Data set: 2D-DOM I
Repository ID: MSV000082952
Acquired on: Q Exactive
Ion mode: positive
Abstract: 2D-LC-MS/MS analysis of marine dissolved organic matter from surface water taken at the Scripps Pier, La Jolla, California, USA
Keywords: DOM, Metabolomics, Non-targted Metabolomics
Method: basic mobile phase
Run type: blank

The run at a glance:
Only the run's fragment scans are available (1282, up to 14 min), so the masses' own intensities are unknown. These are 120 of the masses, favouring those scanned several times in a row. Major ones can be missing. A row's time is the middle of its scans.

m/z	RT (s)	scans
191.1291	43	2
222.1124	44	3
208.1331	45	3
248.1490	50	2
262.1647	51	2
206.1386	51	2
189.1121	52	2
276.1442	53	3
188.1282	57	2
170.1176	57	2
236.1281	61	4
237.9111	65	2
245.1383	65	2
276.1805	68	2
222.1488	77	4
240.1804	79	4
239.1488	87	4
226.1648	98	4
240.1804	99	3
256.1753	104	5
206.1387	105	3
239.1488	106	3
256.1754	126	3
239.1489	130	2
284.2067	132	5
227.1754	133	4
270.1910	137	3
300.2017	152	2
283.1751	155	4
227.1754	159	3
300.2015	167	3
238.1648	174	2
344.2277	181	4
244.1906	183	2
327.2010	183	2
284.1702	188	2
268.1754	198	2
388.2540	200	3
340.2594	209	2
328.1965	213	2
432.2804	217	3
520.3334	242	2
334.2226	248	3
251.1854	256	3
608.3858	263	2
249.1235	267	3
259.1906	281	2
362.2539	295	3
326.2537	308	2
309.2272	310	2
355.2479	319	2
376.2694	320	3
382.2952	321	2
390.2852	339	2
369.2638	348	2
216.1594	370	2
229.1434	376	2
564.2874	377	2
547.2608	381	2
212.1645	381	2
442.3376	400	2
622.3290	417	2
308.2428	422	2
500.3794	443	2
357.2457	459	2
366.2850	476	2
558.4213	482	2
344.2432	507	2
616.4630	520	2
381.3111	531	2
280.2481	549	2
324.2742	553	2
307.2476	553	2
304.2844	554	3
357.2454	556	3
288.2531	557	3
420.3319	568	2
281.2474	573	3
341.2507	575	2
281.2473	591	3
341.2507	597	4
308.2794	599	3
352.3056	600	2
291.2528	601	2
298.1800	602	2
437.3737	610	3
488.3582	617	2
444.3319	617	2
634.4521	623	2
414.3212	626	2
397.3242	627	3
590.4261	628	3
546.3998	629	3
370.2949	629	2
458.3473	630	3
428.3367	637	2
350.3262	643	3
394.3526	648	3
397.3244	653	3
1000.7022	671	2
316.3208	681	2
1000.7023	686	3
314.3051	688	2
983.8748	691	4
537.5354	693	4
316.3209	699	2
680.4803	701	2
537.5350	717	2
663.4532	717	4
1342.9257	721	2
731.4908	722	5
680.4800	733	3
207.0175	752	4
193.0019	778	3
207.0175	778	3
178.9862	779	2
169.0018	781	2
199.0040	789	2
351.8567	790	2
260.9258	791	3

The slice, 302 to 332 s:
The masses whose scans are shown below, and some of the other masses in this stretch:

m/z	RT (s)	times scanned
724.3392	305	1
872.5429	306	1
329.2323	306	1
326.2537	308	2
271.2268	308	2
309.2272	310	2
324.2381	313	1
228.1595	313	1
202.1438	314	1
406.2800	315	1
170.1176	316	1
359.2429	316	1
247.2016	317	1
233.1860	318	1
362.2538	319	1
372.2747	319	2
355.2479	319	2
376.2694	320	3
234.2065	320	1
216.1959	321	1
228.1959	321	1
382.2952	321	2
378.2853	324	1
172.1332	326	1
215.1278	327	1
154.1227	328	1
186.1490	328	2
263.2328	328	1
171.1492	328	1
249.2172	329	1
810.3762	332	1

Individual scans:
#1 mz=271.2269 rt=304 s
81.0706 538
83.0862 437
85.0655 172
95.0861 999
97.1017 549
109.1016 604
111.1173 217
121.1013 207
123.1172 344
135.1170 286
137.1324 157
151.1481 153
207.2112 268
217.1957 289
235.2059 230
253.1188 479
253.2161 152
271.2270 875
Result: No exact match. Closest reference: 12-Hydroxy lauric acid, O=C(O)CCCCCCCCCCCO ([M+H]+ 217.1798), shifted by +54.0470 (+C4H6). Likely C16H30O3, observed as [M+H]+. The scaffold is a hypothesis.
Peak formulas, by exact mass: 81.0706 = C6H9+; 83.0862 = C6H11+; 85.0655 = C5H9O+; 95.0861 = C7H11+; 97.1017 = C7H13+; 109.1016 = C8H13+; 111.1173 = C8H15+; 121.1013 = C9H13+; 123.1172 = C9H15+; 135.1170 = C10H15+; 137.1324 = C10H17+; 151.1481 = C11H19+; 217.1957 = C16H25+ (3 H2O lost); 235.2059 = C16H27O+ (2 H2O lost); 253.2161 = C16H29O2+ (H2O lost); 271.2270 = C16H31O3+ precursor

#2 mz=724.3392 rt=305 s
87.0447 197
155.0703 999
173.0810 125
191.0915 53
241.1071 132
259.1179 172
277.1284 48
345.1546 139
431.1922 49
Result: Likely formula C32H50O17 ([M+NH4]+, ion C32H54NO17+). Estimated probability 1.00.
Peak formulas, by exact mass: 87.0447 = C4H7O2+; 155.0703 = C8H11O3+; 173.0810 = C8H13O4+; 191.0915 = C8H15O5+; 241.1071 = C12H17O5+; 259.1179 = C12H19O6+; 277.1284 = C12H21O7+; 345.1546 = C16H25O8+; 431.1922 = C20H31O10+
Candidates for C32H50O17 [M+NH4]+, with the chance of each: CC(O)CC(=O)OC(C)CC(=O)OC(C)CC(=O)OC(C)CC(=O)OC(C)CC(=O)OC(C)CC(=O)OC(C)CC(=O)OC(C)CC(=O)O (in silico): 24%; not listed: 76%

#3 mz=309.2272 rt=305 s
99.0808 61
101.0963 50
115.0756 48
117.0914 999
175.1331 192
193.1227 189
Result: Likely formula C15H32O6 ([M+H]+, ion C15H33O6+). Estimated probability 0.97. Class: Organooxygen compounds.
Peak formulas, by exact mass: 99.0808 = C6H11O+; 101.0963 = C6H13O+; 115.0756 = C6H11O2+; 117.0914 = C6H13O2+; 175.1331 = C9H19O3+; 193.1227 = C12H17O2+
Candidates for C15H32O6 [M+H]+, with the chance of each: PPG (5), CC(O)COC(C)COC(C)COC(C)COC(C)CO: 20%; OCCCOCCCOCCCOCCCOCCCO: 10%; CC(O)COCC(C)OC(C)COCC(C)OC(C)CO: 8%; CC(O)COC(C)COCC(C)OCC(C)OCC(C)O: 5%; CC(O)COCC(C)OCC(C)OCC(C)OCC(C)O (in silico): 3%; not listed: 54%

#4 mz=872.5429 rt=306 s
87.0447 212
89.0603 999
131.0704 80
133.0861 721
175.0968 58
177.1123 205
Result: Likely OCCOCCOCCOCCOCCOCCOCCOCCOCCOCCOCCOCCOCCOCCOCCOCCOCCOCCOCCO (C38H78O20, [M+NH4]+). Estimated probability 0.73. Class: Organooxygen compounds.
Peak formulas, by exact mass: 87.0447 = C4H7O2+; 89.0603 = C4H9O2+ (piece *CCOCCO); 131.0704 = C6H11O3+; 133.0861 = C6H13O3+ (piece *CCOCCOCCO); 175.0968 = C8H15O4+; 177.1123 = C8H17O4+ (piece *CCOCCOCCOCCO)
Candidates for C38H78O20 [M+NH4]+, with the chance of each: OCCOCCOCCOCCOCCOCCOCCOCCOCCOCCOCCOCCOCCOCCOCCOCCOCCOCCOCCO: 73%; not listed: 27%

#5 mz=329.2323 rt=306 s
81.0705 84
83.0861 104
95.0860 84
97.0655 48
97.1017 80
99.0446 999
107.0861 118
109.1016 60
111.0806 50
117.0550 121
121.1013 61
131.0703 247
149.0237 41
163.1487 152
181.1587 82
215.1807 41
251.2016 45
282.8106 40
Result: Composition C18H33O5+; not identified further. Estimated probability 0.99.
Peak formulas, by exact mass: 81.0705 = C6H9+; 83.0861 = C6H11+; 95.0860 = C7H11+; 97.0655 = C6H9O+; 97.1017 = C7H13+; 99.0446 = C5H7O2+; 107.0861 = C8H11+; 109.1016 = C8H13+; 111.0806 = C7H11O+; 117.0550 = C5H9O3+; 121.1013 = C9H13+; 131.0703 = C6H11O3+; 163.1487 = C12H19+; 181.1587 = C12H21O+; 215.1807 = C16H23+; 251.2016 = C16H27O2+ (C2H6O3 lost)

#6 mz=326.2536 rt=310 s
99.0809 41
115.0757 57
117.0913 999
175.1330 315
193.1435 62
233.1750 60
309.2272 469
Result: Elutes with scan 3, and the two masses fit one molecule, C15H32O6, as [M+H]+ there and [M+NH4]+ here. [M+NH4]+ of C15H32O6; a weak lead is PPG (5), CC(O)COC(C)COC(C)COC(C)COC(C)CO or something close to it. Estimated probability 0.57. Class: Organooxygen compounds.
Peak formulas, by exact mass: 99.0809 = C6H11O+; 115.0757 = C6H11O2+; 117.0913 = C6H13O2+; 175.1330 = C9H19O3+; 193.1435 = C9H21O4+; 233.1750 = C12H25O4+; 309.2272 = C15H33O6+ (NH3 lost)
Candidates for C15H32O6 [M+NH4]+, with the chance of each: PPG (5), CC(O)COC(C)COC(C)COC(C)COC(C)CO: 33%; OCCCOCCCOCCCOCCCOCCCO: 22%; CC(O)COCC(C)OCC(C)OCC(C)OCC(C)O (in silico): 6%; CC(O)COC(C)COCC(C)OCC(C)OCC(C)O: 4%; CC(O)COCC(C)OC(C)COCC(C)OC(C)CO: 3%; not listed: 32%

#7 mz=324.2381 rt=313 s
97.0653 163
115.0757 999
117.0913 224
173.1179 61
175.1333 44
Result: Likely formula C15H30O6 ([M+NH4]+, ion C15H34NO6+). Estimated probability 0.99.
Peak formulas, by exact mass: 97.0653 = C6H9O+; 115.0757 = C6H11O2+; 117.0913 = C6H13O2+; 173.1179 = C9H17O3+; 175.1333 = C9H19O3+

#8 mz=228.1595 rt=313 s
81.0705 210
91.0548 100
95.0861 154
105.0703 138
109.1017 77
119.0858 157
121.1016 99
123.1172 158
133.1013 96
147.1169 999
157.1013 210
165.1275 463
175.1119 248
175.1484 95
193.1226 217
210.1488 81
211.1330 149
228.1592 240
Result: Level 3: related to the [M+H]+ ion of a known compound, NC(CCCCCC(=O)O)CCCCC(=O)O, with -H2O (-18.0106 Da). Ion formula C12H22NO3+. Suggests water lost: an anhydro form, or an in-source dehydration ion of the same compound. The scaffold is a hypothesis.
Peak formulas, by exact mass: 81.0705 = C6H9+; 91.0548 = C7H7+; 95.0861 = C7H11+; 105.0703 = C8H9+; 109.1017 = C8H13+; 119.0858 = C9H11+; 121.1016 = C9H13+; 123.1172 = C9H15+; 133.1013 = C10H13+; 147.1169 = C11H15+; 157.1013 = C12H13+; 165.1275 = C11H17O+ (CH5NO2 lost); 175.1119 = C12H15O+ (2 H2O + NH3 lost); 193.1226 = C12H17O2+ (H2O + NH3 lost); 211.1330 = C12H19O3+ (NH3 lost); 228.1592 = C12H22NO3+ precursor

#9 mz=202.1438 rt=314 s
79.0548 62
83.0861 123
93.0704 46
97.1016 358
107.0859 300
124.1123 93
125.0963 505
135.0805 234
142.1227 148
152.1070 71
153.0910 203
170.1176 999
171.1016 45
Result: Composition C10H20NO3+; not identified further. Estimated probability 1.00.
Peak formulas, by exact mass: 79.0548 = C6H7+; 83.0861 = C6H11+; 93.0704 = C7H9+; 97.1016 = C7H13+; 107.0859 = C8H11+; 124.1123 = C8H14N+ (C2H6O3 lost); 125.0963 = C8H13O+ (C2H7NO2 lost); 135.0805 = C9H11O+; 142.1227 = C8H16NO+ (C2H4O2 lost); 152.1070 = C9H14NO+; 153.0910 = C9H13O2+; 170.1176 = C9H16NO2+ (CH4O lost); 171.1016 = C9H15O3+ (CH5N lost)

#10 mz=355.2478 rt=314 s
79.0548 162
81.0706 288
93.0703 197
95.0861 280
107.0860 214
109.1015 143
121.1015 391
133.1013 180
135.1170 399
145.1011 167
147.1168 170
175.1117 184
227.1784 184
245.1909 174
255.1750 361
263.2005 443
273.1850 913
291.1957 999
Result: Likely formula C20H34O5 ([M+H]+, ion C20H35O5+). Estimated probability 0.97.
Peak formulas, by exact mass: 79.0548 = C6H7+; 81.0706 = C6H9+; 93.0703 = C7H9+; 95.0861 = C7H11+; 107.0860 = C8H11+; 109.1015 = C8H13+; 121.1015 = C9H13+; 133.1013 = C10H13+; 135.1170 = C10H15+; 145.1011 = C11H13+; 147.1168 = C11H15+; 175.1117 = C12H15O+; 245.1909 = C17H25O+; 255.1750 = C18H23O+; 263.2005 = C17H27O2+ (C3H8O3 lost); 273.1850 = C18H25O2+; 291.1957 = C18H27O3+

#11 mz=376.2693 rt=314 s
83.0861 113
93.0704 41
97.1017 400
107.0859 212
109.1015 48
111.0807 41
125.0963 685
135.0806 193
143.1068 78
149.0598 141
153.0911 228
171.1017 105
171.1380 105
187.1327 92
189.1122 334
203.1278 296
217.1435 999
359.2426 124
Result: Likely formula C19H34O6 ([M+NH4]+, ion C19H38NO6+). Estimated probability 0.96.
Peak formulas, by exact mass: 83.0861 = C6H11+; 93.0704 = C7H9+; 97.1017 = C7H13+; 107.0859 = C8H11+; 109.1015 = C8H13+; 111.0807 = C7H11O+; 125.0963 = C8H13O+; 135.0806 = C9H11O+; 143.1068 = C8H15O2+; 149.0598 = C9H9O2+; 153.0911 = C9H13O2+; 171.1017 = C9H15O3+; 171.1380 = C10H19O2+; 187.1327 = C10H19O3+; 189.1122 = C9H17O4+; 203.1278 = C10H19O4+; 217.1435 = C11H21O4+; 359.2426 = C19H35O6+ (NH3 lost)
Candidates for C19H34O6 [M+NH4]+, with the chance of each: CCOC(=O)CCCCCCCC(=O)OCCCCCCCC(=O)O (in silico): 17%; CCOC(=O)CCCCCCCOC(=O)CCCCCCCC(=O)O (in silico): 3%; not listed: 80%

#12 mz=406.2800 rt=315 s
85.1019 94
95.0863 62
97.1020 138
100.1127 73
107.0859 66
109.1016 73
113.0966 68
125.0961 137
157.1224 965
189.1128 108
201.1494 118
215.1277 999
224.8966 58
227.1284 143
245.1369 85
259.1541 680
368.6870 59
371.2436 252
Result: Likely formula C20H36O7 ([M+NH4]+, ion C20H40NO7+). Estimated probability 0.98.
Peak formulas, by exact mass: 85.1019 = C6H13+; 95.0863 = C7H11+; 97.1020 = C7H13+; 107.0859 = C8H11+; 109.1016 = C8H13+; 113.0966 = C7H13O+; 125.0961 = C8H13O+; 157.1224 = C9H17O2+; 189.1128 = C9H17O4+; 201.1494 = C11H21O3+; 215.1277 = C11H19O4+; 259.1541 = C13H23O5+; 371.2436 = C20H35O6+ (H2O + NH3 lost)

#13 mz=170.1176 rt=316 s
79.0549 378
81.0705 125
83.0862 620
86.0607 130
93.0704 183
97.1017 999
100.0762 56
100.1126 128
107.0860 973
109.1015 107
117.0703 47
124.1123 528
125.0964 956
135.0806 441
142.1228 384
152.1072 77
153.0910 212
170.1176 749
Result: Composition C9H16NO2+; not identified further. May be an in-source fragment. Estimated probability 1.00.
Peak formulas, by exact mass: 79.0549 = C6H7+ (C3H9NO2 lost); 81.0705 = C6H9+ (C3H7NO2 lost); 83.0862 = C6H11+ (C3H5NO2 lost); 86.0607 = C4H8NO+ (C5H8O lost); 93.0704 = C7H9+ (C2H7NO2 lost); 97.1017 = C7H13+ (C2H3NO2 lost); 100.0762 = C5H10NO+ (C4H6O lost); 100.1126 = C6H14N+ (C3H2O2 lost); 107.0860 = C8H11+ (CH5NO2 lost); 109.1015 = C8H13+ (CH3NO2 lost); 117.0703 = C9H9+ (2 H2O + NH3 lost); 124.1123 = C8H14N+ (CH2O2 lost); 125.0964 = C8H13O+ (CH3NO lost); 135.0806 = C9H11O+ (H2O + NH3 lost); 142.1228 = C8H16NO+ (CO lost); 152.1072 = C9H14NO+ (H2O lost); 153.0910 = C9H13O2+ (NH3 lost); 170.1176 = C9H16NO2+ precursor

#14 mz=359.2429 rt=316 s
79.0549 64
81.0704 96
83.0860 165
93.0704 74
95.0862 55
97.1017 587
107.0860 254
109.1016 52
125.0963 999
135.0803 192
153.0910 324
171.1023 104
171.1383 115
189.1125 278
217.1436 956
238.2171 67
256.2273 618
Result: Appears at about the same time as scan 11, and the two masses fit one molecule, C19H34O6, as [M+NH4]+ there and [M+H]+ here. That would make the ion C19H35O6+.
Peak formulas, by exact mass: 79.0549 = C6H7+; 81.0704 = C6H9+; 83.0860 = C6H11+; 93.0704 = C7H9+; 95.0862 = C7H11+; 97.1017 = C7H13+; 107.0860 = C8H11+; 109.1016 = C8H13+; 125.0963 = C8H13O+; 135.0803 = C9H11O+; 153.0910 = C9H13O2+; 171.1023 = C9H15O3+; 171.1383 = C10H19O2+; 189.1125 = C9H17O4+; 217.1436 = C11H21O4+
Candidates for C19H34O6 [M+H]+, with the chance of each: CCOC(=O)CCCCCCCC(=O)OCCCCCCCC(=O)O (in silico): 15%; CCOC(=O)CCCCCCCOC(=O)CCCCCCCC(=O)O (in silico): 4%; not listed: 81%

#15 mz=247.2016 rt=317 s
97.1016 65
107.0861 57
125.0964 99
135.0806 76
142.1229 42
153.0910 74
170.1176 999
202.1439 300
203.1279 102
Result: Best ion formula, uncertain: C12H27N2O3+. Estimated probability 0.63.
Peak formulas, by exact mass: 97.1016 = C7H13+; 107.0861 = C8H11+; 125.0964 = C8H13O+; 135.0806 = C9H11O+; 142.1229 = C8H16NO+; 170.1176 = C9H16NO2+; 202.1439 = C10H20NO3+ (C2H7N lost)

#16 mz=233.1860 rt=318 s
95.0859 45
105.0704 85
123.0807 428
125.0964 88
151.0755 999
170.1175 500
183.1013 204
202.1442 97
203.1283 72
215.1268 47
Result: Best ion formula, uncertain: C11H25N2O3+. This ion alone may not settle the call. Some main peaks are unassigned, so the spectrum may be mixed.

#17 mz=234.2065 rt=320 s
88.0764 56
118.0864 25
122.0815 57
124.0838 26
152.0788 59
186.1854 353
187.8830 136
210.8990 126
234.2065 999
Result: Best ion formula, uncertain: C12H28NO3+. Estimated probability 0.73.
Peak formulas, by exact mass: 88.0764 = C4H10NO+; 118.0864 = C5H12NO2+; 122.0815 = C4H12NO3+; 186.1854 = C11H24NO+ (CH4O2 lost); 234.2065 = C12H28NO3+ precursor

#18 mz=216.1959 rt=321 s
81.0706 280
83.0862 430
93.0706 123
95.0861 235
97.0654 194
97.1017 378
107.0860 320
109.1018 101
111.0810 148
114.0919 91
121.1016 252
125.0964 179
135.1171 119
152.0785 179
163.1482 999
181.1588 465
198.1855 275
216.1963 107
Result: Composition C12H26NO2+; not identified further. Estimated probability 1.00.
Peak formulas, by exact mass: 81.0706 = C6H9+; 83.0862 = C6H11+; 93.0706 = C7H9+; 95.0861 = C7H11+; 97.0654 = C6H9O+; 97.1017 = C7H13+; 107.0860 = C8H11+; 109.1018 = C8H13+; 111.0810 = C7H11O+; 114.0919 = C6H12NO+; 121.1016 = C9H13+; 135.1171 = C10H15+; 163.1482 = C12H19+ (2 H2O + NH3 lost); 181.1588 = C12H21O+ (H2O + NH3 lost); 198.1855 = C12H24NO+ (H2O lost); 216.1963 = C12H26NO2+ precursor

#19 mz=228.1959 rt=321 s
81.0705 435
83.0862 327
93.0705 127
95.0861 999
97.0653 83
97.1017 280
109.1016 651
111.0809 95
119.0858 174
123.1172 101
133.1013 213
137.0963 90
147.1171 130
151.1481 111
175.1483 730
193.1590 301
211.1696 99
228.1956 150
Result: Composition C13H26NO2+; not identified further. Estimated probability 1.00. Class: Fatty Acyls.
Peak formulas, by exact mass: 81.0705 = C6H9+; 83.0862 = C6H11+; 93.0705 = C7H9+; 95.0861 = C7H11+; 97.0653 = C6H9O+; 97.1017 = C7H13+; 109.1016 = C8H13+; 111.0809 = C7H11O+; 119.0858 = C9H11+; 123.1172 = C9H15+; 133.1013 = C10H13+; 147.1171 = C11H15+; 151.1481 = C11H19+ (C2H7NO2 lost); 175.1483 = C13H19+ (2 H2O + NH3 lost); 193.1590 = C13H21O+ (H2O + NH3 lost); 211.1696 = C13H23O2+ (NH3 lost); 228.1956 = C13H26NO2+ precursor

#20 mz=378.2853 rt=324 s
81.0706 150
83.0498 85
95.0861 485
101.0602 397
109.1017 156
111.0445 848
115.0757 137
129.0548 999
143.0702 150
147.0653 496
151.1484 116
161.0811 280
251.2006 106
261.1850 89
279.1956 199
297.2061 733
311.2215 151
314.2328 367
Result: Best ion formula, uncertain: C19H40NO6+. Estimated probability 0.79.
Peak formulas, by exact mass: 81.0706 = C6H9+; 83.0498 = C5H7O+; 95.0861 = C7H11+; 101.0602 = C5H9O2+; 109.1017 = C8H13+; 111.0445 = C6H7O2+; 115.0757 = C6H11O2+; 129.0548 = C6H9O3+; 143.0702 = C7H11O3+; 147.0653 = C6H11O4+; 151.1484 = C11H19+; 161.0811 = C7H13O4+; 251.2006 = C16H27O2+; 261.1850 = C17H25O2+; 279.1956 = C17H27O3+; 297.2061 = C17H29O4+; 311.2215 = C18H31O4+; 314.2328 = C17H32NO4+

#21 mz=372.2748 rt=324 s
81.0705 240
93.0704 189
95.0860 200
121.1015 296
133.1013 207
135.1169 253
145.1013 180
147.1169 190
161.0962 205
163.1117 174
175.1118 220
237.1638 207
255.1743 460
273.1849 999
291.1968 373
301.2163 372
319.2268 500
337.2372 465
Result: Comes out with scan 10, and together they fit one molecule, C20H34O5, as [M+H]+ there and [M+NH4]+ here. The ion is then C20H38NO5+.
Peak formulas, by exact mass: 81.0705 = C6H9+; 93.0704 = C7H9+; 95.0860 = C7H11+; 121.1015 = C9H13+; 133.1013 = C10H13+; 135.1169 = C10H15+; 145.1013 = C11H13+; 147.1169 = C11H15+; 161.0962 = C11H13O+; 163.1117 = C11H15O+; 175.1118 = C12H15O+; 255.1743 = C18H23O+; 273.1849 = C18H25O2+; 291.1968 = C18H27O3+; 301.2163 = C20H29O2+; 319.2268 = C20H31O3+ (2 H2O + NH3 lost); 337.2372 = C20H33O4+ (H2O + NH3 lost)

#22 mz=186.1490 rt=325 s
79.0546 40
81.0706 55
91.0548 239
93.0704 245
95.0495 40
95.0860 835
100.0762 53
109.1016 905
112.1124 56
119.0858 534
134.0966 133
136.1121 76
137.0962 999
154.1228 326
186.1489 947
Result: Composition C10H20NO2+; not identified further. Estimated probability 1.00.
Peak formulas, by exact mass: 79.0546 = C6H7+; 81.0706 = C6H9+; 91.0548 = C7H7+; 93.0704 = C7H9+; 95.0495 = C6H7O+; 95.0860 = C7H11+ (C3H9NO2 lost); 100.0762 = C5H10NO+ (C5H10O lost); 109.1016 = C8H13+ (C2H7NO2 lost); 112.1124 = C7H14N+ (C3H6O2 lost); 119.0858 = C9H11+; 134.0966 = C9H12N+; 136.1121 = C9H14N+; 137.0962 = C9H13O+; 154.1228 = C9H16NO+ (CH4O lost); 186.1489 = C10H20NO2+ precursor

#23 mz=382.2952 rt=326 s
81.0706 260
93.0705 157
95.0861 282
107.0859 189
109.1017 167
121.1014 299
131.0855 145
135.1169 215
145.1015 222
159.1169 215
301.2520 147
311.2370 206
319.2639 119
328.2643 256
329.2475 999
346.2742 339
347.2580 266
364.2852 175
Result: Composition C22H40NO4+; not identified further. Estimated probability 0.96.
Peak formulas, by exact mass: 81.0706 = C6H9+; 93.0705 = C7H9+; 95.0861 = C7H11+; 107.0859 = C8H11+; 109.1017 = C8H13+; 121.1014 = C9H13+; 131.0855 = C10H11+; 135.1169 = C10H15+; 145.1015 = C11H13+; 159.1169 = C12H15+; 311.2370 = C22H31O+; 319.2639 = C21H35O2+ (CH5NO2 lost); 328.2643 = C22H34NO+ (3 H2O lost); 329.2475 = C22H33O2+ (2 H2O + NH3 lost); 346.2742 = C22H36NO2+ (2 H2O lost); 347.2580 = C22H35O3+ (H2O + NH3 lost); 364.2852 = C22H38NO3+ (H2O lost)

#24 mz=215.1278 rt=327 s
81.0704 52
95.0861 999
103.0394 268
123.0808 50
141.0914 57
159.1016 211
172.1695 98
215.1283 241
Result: Composition C11H19O4+; not identified further. Estimated probability 1.00.
Peak formulas, by exact mass: 81.0704 = C6H9+; 95.0861 = C7H11+; 103.0394 = C4H7O3+; 123.0808 = C8H11O+ (C3H8O3 lost); 141.0914 = C8H13O2+ (C3H6O2 lost); 159.1016 = C8H15O3+ (C3H4O lost); 215.1283 = C11H19O4+ precursor

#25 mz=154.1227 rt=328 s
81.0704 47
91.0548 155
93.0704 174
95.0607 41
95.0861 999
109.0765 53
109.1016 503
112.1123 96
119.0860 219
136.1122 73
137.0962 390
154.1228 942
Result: Composition C9H16NO+; not identified further. Estimated probability 1.00.
Peak formulas, by exact mass: 81.0704 = C6H9+ (C3H7NO lost); 91.0548 = C7H7+; 93.0704 = C7H9+ (C2H7NO lost); 95.0861 = C7H11+ (C2H5NO lost); 109.1016 = C8H13+ (CH3NO lost); 112.1123 = C7H14N+ (C2H2O lost); 119.0860 = C9H11+ (H2O + NH3 lost); 136.1122 = C9H14N+ (H2O lost); 137.0962 = C9H13O+ (NH3 lost); 154.1228 = C9H16NO+ precursor

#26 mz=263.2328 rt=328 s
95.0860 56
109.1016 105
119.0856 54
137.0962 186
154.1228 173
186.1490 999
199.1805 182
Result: Ranked ion formulas (unconfirmed): C13H31N2O3+, score 0.60. If right, neutral C13H30N2O3, [M+H]+. Under C13H31N2O3+: assigned ions: 199.1805 C11H23N2O+, 186.1490 C10H20NO2+, 137.0962 C9H13O+, 119.0856 C9H11+, 109.1016 C8H13+, 95.0860 C7H11+.

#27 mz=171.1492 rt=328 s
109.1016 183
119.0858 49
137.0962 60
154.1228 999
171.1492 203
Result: Likely formula C9H18N2O ([M+H]+, ion C9H19N2O+). Estimated probability 0.73.
Peak formulas, by exact mass: 109.1016 = C8H13+ (CH6N2O lost); 154.1228 = C9H16NO+ (NH3 lost); 171.1492 = C9H19N2O+ precursor
Candidates for C9H18N2O [M+H]+, with the chance of each: 2-[1-(aminomethyl)cyclohexyl]acetamide, NCC1(CC(N)=O)CCCCC1: 18%; 7-(3-aminopropyl)azepan-2-one, NCCCC1CCCCC(=O)N1: 3%; not listed: 79%

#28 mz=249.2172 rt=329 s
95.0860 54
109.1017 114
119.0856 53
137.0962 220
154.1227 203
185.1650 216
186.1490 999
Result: Ranked ion formulas (unconfirmed): C12H29N2O3+, score 0.82. If right, neutral C12H28N2O3, [M+H]+. Under C12H29N2O3+: assigned ions: 186.1490 C10H20NO2+, 185.1650 C10H21N2O+, 154.1227 C9H16NO+, 119.0856 C9H11+, 109.1017 C8H13+, 95.0860 C7H11+.

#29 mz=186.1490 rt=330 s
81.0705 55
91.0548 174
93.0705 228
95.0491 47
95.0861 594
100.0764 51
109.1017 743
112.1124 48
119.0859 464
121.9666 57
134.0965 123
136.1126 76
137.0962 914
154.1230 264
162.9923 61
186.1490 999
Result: Composition C10H20NO2+; not identified further. Estimated probability 1.00.
Peak formulas, by exact mass: 81.0705 = C6H9+; 91.0548 = C7H7+; 93.0705 = C7H9+; 95.0491 = C6H7O+; 95.0861 = C7H11+ (C3H9NO2 lost); 100.0764 = C5H10NO+ (C5H10O lost); 109.1017 = C8H13+ (C2H7NO2 lost); 112.1124 = C7H14N+ (C3H6O2 lost); 119.0859 = C9H11+; 134.0965 = C9H12N+; 136.1126 = C9H14N+; 137.0962 = C9H13O+; 154.1230 = C9H16NO+ (CH4O lost); 186.1490 = C10H20NO2+ precursor

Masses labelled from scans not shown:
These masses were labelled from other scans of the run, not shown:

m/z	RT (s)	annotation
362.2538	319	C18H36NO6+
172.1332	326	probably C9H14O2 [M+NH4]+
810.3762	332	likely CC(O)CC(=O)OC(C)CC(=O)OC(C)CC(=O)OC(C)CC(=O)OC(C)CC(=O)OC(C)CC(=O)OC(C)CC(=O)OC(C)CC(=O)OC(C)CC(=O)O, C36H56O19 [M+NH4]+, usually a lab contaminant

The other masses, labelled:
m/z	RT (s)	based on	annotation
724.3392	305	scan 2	probably C32H50O17 [M+NH4]+
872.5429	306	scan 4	likely OCCOCCOCCOCCOCCOCCOCCOCCOCCOCCOCCOCCOCCOCCOCCOCCOCCOCCOCCO, C38H78O20 [M+NH4]+, usually a lab contaminant
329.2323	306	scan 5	C18H33O5+
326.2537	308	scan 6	tentatively PPG (5) or an isomer, C15H32O6 [M+NH4]+, usually a lab contaminant
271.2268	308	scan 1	probably C16H30O3 [M+H]+
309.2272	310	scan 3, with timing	probably [M+H]+ of the molecule that gives 326.2537 (tentatively PPG (5) or an isomer), usually a lab contaminant
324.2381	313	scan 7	probably C15H30O6 [M+NH4]+
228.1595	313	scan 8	C12H22NO3+
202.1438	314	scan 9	C10H20NO3+
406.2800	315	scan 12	probably C20H36O7 [M+NH4]+
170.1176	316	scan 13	C9H16NO2+
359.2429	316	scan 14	probably C19H34O6 [M+H]+
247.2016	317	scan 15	tentatively C12H27N2O3+
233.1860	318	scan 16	tentatively C11H25N2O3+ (the spectrum may be mixed)
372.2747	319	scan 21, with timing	probably [M+NH4]+ of the molecule that gives 355.2479 (C20H34O5)
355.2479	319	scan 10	probably C20H34O5 [M+H]+
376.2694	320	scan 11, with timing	probably [M+NH4]+ of the molecule that gives 359.2429 (C19H34O6)
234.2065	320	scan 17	tentatively C12H28NO3+
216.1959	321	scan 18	C12H26NO2+
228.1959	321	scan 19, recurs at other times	C13H26NO2+ (perhaps background, or a peak's tail)
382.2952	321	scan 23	C22H40NO4+
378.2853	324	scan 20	tentatively C19H40NO6+
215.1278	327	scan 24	C11H19O4+
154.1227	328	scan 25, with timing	probably [M+H-NH3]+ of the molecule that gives 171.1492 (C9H18N2O)
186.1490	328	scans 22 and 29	C10H20NO2+
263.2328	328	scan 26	not assigned
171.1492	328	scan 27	probably C9H18N2O [M+H]+
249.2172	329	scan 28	not assigned

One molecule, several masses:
- At 308 s, 2 masses probably come from one molecule, tentatively PPG (5) or an isomer (C15H32O6), usually a lab contaminant: 326.2537 [M+NH4]+ and 309.2272 [M+H]+.
- At 316 s, 2 masses probably come from one molecule, C19H34O6: 359.2429 [M+H]+ and 376.2694 [M+NH4]+.
- At 319 s, 2 masses probably come from one molecule, C20H34O5: 355.2479 [M+H]+ and 372.2747 [M+NH4]+.
- At 328 s, 2 masses probably come from one molecule, C9H18N2O: 171.1492 [M+H]+ and 154.1227 [M+H-NH3]+.